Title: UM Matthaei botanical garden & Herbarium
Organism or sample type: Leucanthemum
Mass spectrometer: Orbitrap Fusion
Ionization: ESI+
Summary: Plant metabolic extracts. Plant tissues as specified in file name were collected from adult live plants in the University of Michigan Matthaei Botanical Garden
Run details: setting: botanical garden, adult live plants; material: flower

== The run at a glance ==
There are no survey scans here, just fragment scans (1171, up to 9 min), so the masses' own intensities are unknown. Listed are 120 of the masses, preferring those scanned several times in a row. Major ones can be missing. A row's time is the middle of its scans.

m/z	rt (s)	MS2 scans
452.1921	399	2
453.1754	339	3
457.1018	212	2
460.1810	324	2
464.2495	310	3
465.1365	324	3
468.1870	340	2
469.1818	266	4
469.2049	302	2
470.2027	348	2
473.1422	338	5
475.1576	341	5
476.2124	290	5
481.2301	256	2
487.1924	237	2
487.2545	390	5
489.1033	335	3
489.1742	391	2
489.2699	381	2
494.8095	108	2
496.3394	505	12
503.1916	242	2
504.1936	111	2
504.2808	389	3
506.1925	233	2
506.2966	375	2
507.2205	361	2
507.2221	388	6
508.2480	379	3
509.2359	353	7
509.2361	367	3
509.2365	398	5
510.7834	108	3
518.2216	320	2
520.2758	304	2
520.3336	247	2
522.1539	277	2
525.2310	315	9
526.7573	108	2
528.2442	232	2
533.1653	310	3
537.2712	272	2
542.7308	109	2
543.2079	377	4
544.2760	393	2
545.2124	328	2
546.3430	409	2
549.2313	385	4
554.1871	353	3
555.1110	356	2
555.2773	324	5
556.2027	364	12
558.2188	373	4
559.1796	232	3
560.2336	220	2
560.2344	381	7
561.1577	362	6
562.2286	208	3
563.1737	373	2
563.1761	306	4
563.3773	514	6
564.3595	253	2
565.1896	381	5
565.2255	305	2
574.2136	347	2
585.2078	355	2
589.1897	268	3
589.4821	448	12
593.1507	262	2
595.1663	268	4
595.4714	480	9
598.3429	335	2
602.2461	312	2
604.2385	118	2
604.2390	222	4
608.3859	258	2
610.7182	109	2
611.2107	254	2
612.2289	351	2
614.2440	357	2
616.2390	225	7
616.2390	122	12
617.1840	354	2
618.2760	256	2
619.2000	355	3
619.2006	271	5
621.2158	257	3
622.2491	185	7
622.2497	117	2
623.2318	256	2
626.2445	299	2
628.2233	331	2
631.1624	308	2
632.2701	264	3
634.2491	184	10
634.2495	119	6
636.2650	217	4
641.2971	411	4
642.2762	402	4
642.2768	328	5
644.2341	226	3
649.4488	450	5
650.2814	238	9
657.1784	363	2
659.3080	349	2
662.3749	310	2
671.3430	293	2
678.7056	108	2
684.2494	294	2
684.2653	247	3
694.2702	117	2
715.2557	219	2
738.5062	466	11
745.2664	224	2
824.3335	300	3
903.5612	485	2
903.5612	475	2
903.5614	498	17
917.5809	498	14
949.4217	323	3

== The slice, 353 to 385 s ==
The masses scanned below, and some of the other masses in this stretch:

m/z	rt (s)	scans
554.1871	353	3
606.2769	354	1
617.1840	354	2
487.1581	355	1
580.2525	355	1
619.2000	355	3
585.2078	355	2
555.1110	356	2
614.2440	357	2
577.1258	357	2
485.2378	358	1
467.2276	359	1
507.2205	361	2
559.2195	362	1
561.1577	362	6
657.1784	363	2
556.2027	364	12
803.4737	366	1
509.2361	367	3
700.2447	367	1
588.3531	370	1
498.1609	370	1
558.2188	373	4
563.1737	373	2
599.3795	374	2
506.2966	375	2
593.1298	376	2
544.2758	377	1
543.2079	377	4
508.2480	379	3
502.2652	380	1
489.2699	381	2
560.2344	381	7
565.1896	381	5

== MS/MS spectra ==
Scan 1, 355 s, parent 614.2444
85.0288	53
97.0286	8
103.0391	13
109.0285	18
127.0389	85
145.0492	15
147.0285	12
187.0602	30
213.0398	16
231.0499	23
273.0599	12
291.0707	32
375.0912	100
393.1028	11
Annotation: C28H40NO14+; most likely C28H36O14 as [M+NH4]+. No structure assigned. Confidence 0.74.

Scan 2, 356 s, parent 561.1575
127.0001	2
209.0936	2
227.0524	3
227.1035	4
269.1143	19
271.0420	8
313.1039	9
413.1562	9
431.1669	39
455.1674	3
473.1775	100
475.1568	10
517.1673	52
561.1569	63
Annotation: Assigned ions: 517.1673 C24H30NaO11+, 473.1775 C23H30NaO9+, 431.1669 C21H28NaO8+. C25H30NaO13+; most likely C25H30O13 as [M+Na]+. No structure assigned. Confidence 0.99.

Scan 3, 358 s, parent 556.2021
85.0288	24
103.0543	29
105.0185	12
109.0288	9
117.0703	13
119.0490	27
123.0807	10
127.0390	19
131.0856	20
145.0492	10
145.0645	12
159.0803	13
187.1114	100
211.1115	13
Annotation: Elutes with scan 2, and the two masses fit one molecule, C25H30O13, as [M+Na]+ there and [M+NH4]+ here. The ion is then C25H34NO13+.

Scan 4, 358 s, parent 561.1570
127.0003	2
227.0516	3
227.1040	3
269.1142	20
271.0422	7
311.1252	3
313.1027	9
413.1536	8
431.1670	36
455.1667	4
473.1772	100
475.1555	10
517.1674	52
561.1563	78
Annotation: C25H30NaO13+; most likely C25H30O13 as [M+Na]+. No structure assigned. Confidence 0.99.

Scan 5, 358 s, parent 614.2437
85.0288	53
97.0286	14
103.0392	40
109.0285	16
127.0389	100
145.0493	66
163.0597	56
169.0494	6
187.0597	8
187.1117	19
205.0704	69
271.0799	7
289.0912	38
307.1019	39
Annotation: C28H40NO14+; most likely C28H36O14 as [M+NH4]+. No structure assigned. Confidence 0.73.

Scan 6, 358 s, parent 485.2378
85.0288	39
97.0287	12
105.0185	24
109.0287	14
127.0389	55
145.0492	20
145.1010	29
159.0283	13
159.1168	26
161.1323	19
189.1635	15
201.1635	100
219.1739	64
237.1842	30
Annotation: Neutral losses: C12H20O10 to 161.1323. Peaks explained: 219.1739 C15H23O+, 201.1635 C15H21+, 127.0389 C6H7O3+, 85.0288 C4H5O2+. C24H37O10+; most likely C24H36O10 as [M+H]+. No structure assigned. Confidence 0.78.

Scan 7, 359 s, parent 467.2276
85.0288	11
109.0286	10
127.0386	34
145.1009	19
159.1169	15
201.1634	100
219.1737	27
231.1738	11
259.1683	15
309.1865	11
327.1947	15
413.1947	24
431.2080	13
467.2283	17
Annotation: Elutes with scan 6, and the two masses fit one molecule, C24H36O10, as [M+H]+ there and [M+H-H2O]+ here. So this ion is probably C24H35O9+.

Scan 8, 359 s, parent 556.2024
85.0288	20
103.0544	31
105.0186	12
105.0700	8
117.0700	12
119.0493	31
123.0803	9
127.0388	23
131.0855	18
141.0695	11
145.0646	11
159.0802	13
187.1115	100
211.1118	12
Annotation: Comes out with scan 2, and together they fit one molecule, C25H30O13, as [M+Na]+ there and [M+NH4]+ here. So this ion is probably C25H34NO13+.

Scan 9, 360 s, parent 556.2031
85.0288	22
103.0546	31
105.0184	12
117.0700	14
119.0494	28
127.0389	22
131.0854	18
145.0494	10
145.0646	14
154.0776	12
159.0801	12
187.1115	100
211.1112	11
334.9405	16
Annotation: Elutes with scan 2, and together they fit one molecule, C25H30O13, as [M+Na]+ there and [M+NH4]+ here. That would make the ion C25H34NO13+.

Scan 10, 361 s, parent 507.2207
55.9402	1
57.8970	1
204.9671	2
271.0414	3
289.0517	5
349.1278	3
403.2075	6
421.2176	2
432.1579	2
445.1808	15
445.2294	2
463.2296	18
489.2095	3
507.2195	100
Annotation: Appears at about the same time as scan 6, and the two masses fit one molecule, C24H36O10, as [M+H]+ there and [M+Na]+ here. That would make the ion C24H36NaO10+.

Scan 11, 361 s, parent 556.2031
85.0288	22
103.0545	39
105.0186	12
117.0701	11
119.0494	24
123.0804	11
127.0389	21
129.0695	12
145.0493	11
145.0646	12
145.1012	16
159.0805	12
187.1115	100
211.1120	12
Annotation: Appears at about the same time as scan 2, and together they fit one molecule, C25H30O13, as [M+Na]+ there and [M+NH4]+ here. That would make the ion C25H34NO13+.

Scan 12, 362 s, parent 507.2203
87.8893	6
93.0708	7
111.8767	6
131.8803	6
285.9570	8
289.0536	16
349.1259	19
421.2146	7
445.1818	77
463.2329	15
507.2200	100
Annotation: Elutes with scan 6, and the two masses fit one molecule, C24H36O10, as [M+H]+ there and [M+Na]+ here. That would make the ion C24H36NaO10+.

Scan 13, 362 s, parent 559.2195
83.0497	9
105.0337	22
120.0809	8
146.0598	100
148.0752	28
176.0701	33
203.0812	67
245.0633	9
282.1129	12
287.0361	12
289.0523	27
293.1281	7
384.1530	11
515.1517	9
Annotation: Tentative composition C27H36NaO11+. This scan alone may not settle the call. Much of the strong signal is not assigned to this ion.

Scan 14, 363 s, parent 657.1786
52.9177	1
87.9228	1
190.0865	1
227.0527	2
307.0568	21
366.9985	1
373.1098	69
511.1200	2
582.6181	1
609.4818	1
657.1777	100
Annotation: C30H34NaO15+; most likely C30H34O15 as [M+Na]+. No structure assigned. Confidence 0.72.
Structure candidates for C30H34O15 [M+Na]+, most likely first:
  13% Linarin 4'''-acetate, COc1ccc(-c2cc(=O)c3c(O)cc(OC4OC(COC5OC(C)C(OC(C)=O)C(O)C5O)C(O)C(O)C4O)cc3o2)cc1
  87% not listed

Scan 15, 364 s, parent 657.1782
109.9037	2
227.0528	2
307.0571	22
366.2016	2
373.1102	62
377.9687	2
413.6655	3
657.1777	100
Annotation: C30H34NaO15+; most likely C30H34O15 as [M+Na]+. No structure assigned. Confidence 0.72.
Structure candidates for C30H34O15 [M+Na]+, most likely first:
  13% Linarin 4'''-acetate, COc1ccc(-c2cc(=O)c3c(O)cc(OC4OC(COC5OC(C)C(OC(C)=O)C(O)C5O)C(O)C(O)C4O)cc3o2)cc1
  87% not listed

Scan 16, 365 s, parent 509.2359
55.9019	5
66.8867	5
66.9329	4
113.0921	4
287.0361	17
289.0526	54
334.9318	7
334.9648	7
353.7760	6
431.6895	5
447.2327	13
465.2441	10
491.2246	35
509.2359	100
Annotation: Fragment formulas: 491.2246 C24H36NaO9+, 465.2441 C23H38NaO8+, 447.2327 C23H36NaO7+, 289.0526 C9H14NaO9+, 287.0361 C9H12NaO9+. C24H38NaO10+; most likely C24H38O10 as [M+Na]+. No structure assigned. Confidence 0.93.

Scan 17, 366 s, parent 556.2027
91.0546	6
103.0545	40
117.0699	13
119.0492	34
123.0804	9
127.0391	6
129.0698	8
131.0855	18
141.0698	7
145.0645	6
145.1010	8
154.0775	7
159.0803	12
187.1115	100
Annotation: Elutes with scan 2, and the two masses fit one molecule, C25H30O13, as [M+Na]+ there and [M+NH4]+ here. The ion is then C25H34NO13+.

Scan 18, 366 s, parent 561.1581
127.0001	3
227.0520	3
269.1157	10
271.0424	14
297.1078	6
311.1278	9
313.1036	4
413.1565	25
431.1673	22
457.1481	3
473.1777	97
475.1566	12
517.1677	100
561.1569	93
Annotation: C25H30NaO13+; most likely C25H30O13 as [M+Na]+. No structure assigned. Confidence 0.98.

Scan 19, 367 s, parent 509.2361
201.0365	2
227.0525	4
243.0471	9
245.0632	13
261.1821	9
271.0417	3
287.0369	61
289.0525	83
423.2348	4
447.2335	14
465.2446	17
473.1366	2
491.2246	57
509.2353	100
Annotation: Fragments: 491.2246 C24H36NaO9+, 465.2446 C23H38NaO8+, 447.2335 C23H36NaO7+, 289.0525 C9H14NaO9+, 287.0369 C9H12NaO9+, 245.0632 C8H14NaO7+. C24H38NaO10+; most likely C24H38O10 as [M+Na]+. No structure assigned. Confidence 0.95.

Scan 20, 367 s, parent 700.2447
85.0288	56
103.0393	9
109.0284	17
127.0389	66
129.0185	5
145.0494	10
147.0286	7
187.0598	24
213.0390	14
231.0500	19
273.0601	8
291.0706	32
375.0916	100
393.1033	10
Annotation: Fragment formulas: 375.0916 C15H19O11+, 127.0389 C6H7O3+. Tentative composition C31H42NO17+. Confidence 0.81.

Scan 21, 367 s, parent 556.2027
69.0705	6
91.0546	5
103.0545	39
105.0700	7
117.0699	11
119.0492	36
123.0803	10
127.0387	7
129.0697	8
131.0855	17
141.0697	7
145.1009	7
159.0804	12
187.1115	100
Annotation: Appears at about the same time as scan 2, and together they fit one molecule, C25H30O13, as [M+Na]+ there and [M+NH4]+ here. So this ion is probably C25H34NO13+.

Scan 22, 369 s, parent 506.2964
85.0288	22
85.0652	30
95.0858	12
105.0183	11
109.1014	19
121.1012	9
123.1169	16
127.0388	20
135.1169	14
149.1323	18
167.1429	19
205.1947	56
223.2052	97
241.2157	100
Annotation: C24H44NO10+; most likely C24H40O10 as [M+NH4]+. No structure assigned. Confidence 0.98.

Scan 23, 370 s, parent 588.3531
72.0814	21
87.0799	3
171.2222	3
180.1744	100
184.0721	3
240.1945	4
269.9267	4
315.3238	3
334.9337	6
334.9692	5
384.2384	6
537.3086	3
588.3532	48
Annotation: By mass alone: 72.0814 C4H10N+. Formula candidates: C33H50NO8+, score 0.29; C26H55NO11P+, score 0.13. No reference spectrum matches.

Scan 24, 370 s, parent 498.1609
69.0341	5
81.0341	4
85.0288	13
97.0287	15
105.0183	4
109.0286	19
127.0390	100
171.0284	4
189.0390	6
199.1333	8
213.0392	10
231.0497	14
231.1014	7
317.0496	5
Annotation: C22H28NO12+; most likely C22H24O12 as [M+NH4]+. No structure assigned. Confidence 0.97.

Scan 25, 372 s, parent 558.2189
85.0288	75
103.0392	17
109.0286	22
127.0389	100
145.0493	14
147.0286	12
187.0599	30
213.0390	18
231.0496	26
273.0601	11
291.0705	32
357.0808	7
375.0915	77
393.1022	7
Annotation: Peaks explained: 375.0915 C15H19O11+, 127.0389 C6H7O3+. C25H36NO13+; most likely C25H32O13 as [M+NH4]+. No structure assigned. Confidence 0.98.

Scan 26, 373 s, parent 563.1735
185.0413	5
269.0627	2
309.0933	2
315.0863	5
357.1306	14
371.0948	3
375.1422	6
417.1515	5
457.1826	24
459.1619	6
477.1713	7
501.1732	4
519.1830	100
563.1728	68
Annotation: Comes out with scan 25, and together they fit one molecule, C25H32O13, as [M+NH4]+ there and [M+Na]+ here. The ion is then C25H32NaO13+.

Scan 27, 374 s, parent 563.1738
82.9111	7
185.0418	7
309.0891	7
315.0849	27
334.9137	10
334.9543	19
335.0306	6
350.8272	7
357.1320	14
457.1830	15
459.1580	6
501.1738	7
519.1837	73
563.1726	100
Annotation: Appears at about the same time as scan 25, and together they fit one molecule, C25H32O13, as [M+NH4]+ there and [M+Na]+ here. So this ion is probably C25H32NaO13+.

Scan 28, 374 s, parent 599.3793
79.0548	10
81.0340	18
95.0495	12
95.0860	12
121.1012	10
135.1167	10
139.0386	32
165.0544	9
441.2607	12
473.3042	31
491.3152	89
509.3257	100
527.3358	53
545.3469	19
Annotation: C32H55O10+; most likely C32H54O10 as [M+H]+. No structure assigned. Confidence 0.93.

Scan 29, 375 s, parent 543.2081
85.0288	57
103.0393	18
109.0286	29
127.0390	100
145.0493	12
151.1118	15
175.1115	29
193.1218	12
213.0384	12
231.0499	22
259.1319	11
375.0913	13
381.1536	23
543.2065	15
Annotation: Neutral losses: C6H10O5 to 381.1536. Fragment formulas: 127.0390 C6H7O3+, 85.0288 C4H5O2+. C25H35O13+; most likely C25H34O13 as [M+H]+. No structure assigned. Confidence 0.88.

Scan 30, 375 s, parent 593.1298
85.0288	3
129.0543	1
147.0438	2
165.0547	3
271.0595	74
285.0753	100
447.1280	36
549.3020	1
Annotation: Formula candidates: C30H25O13+, score 0.34. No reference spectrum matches.

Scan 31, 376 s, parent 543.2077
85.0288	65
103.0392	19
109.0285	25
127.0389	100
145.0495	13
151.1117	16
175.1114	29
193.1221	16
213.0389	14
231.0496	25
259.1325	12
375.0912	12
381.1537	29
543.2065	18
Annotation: Neutral losses: C6H10O5 to 381.1537. C25H35O13+; most likely C25H34O13 as [M+H]+. No structure assigned. Confidence 0.88.

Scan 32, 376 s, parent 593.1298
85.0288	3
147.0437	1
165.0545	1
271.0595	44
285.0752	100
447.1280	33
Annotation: Formula candidates: C30H25O13+, score 0.39. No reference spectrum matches.

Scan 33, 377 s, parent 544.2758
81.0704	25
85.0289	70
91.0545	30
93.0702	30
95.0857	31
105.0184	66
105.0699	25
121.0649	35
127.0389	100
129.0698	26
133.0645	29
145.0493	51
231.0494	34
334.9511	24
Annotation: C26H42NO11+; most likely C26H38O11 as [M+NH4]+. No structure assigned. Confidence 0.98.

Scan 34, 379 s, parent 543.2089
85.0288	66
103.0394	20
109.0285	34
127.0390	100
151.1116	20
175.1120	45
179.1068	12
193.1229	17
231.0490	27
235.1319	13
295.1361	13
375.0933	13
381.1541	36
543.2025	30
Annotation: Neutral losses: C6H10O5 to 381.1541. Peaks explained: 381.1541 C19H25O8+, 175.1120 C12H15O+, 127.0390 C6H7O3+, 85.0288 C4H5O2+. C25H35O13+; most likely C25H34O13 as [M+H]+. No structure assigned. Confidence 0.86.

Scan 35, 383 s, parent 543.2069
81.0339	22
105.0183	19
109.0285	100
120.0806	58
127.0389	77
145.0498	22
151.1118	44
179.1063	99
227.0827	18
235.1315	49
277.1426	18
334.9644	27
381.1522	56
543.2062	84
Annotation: Neutral losses: C6H10O5 to 381.1522. By mass alone: 120.0806 C8H10N+, 105.0183 C3H5O4+. No formula scored well. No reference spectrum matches.

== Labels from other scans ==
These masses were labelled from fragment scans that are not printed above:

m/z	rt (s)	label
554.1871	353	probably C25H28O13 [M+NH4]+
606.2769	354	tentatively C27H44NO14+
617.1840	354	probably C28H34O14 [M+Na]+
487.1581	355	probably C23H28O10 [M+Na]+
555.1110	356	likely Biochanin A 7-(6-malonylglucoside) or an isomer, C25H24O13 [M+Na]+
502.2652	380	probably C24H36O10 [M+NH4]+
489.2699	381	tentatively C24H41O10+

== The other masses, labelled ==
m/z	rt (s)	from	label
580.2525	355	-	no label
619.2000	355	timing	probably [M+Na]+ of the molecule that gives 614.2440 (C28H36O14)
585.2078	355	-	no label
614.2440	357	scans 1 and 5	probably C28H36O14 [M+NH4]+
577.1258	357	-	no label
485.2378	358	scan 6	probably C24H36O10 [M+H]+
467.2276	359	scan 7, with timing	probably [M+H-H2O]+ of the molecule that gives 485.2378 (C24H36O10)
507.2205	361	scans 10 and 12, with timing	probably [M+Na]+ of the molecule that gives 485.2378 (C24H36O10)
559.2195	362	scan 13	tentatively C27H36NaO11+ (the spectrum may be mixed)
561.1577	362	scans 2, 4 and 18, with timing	probably [M+Na]+ of the molecule that gives 556.2027 (C25H30O13)
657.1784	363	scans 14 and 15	probably C30H34O15 [M+Na]+
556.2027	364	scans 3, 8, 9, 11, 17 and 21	probably C25H30O13 [M+NH4]+
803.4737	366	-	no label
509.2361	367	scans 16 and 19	probably C24H38O10 [M+Na]+
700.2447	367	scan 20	tentatively C31H42NO17+
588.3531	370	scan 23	no label
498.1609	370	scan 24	probably C22H24O12 [M+NH4]+
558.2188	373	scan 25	probably C25H32O13 [M+NH4]+
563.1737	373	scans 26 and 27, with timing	probably [M+Na]+ of the molecule that gives 558.2188 (C25H32O13)
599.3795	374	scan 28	probably C32H54O10 [M+H]+
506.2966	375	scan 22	probably C24H40O10 [M+NH4]+
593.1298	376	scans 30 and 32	no label
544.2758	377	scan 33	probably C26H38O11 [M+NH4]+
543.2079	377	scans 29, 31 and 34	probably C25H34O13 [M+H]+
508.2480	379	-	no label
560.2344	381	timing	probably [M+NH4]+ of the molecule that gives 543.2079 (C25H34O13)
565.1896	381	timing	probably [M+Na]+ of the molecule that gives 543.2079 (C25H34O13)

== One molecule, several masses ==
- At 357 s, 2 masses probably come from one molecule, C28H36O14: 614.2440 [M+NH4]+ and 619.2000 [M+Na]+.
- At 358 s, 3 masses probably come from one molecule, C24H36O10: 485.2378 [M+H]+, 507.2205 [M+Na]+ and 467.2276 [M+H-H2O]+.
- At 364 s, 2 masses probably come from one molecule, C25H30O13: 556.2027 [M+NH4]+ and 561.1577 [M+Na]+.
- At 373 s, 2 masses probably come from one molecule, C25H32O13: 558.2188 [M+NH4]+ and 563.1737 [M+Na]+.
- At 377 s, 3 masses probably come from one molecule, C25H34O13: 543.2079 [M+H]+, 565.1896 [M+Na]+ and 560.2344 [M+NH4]+.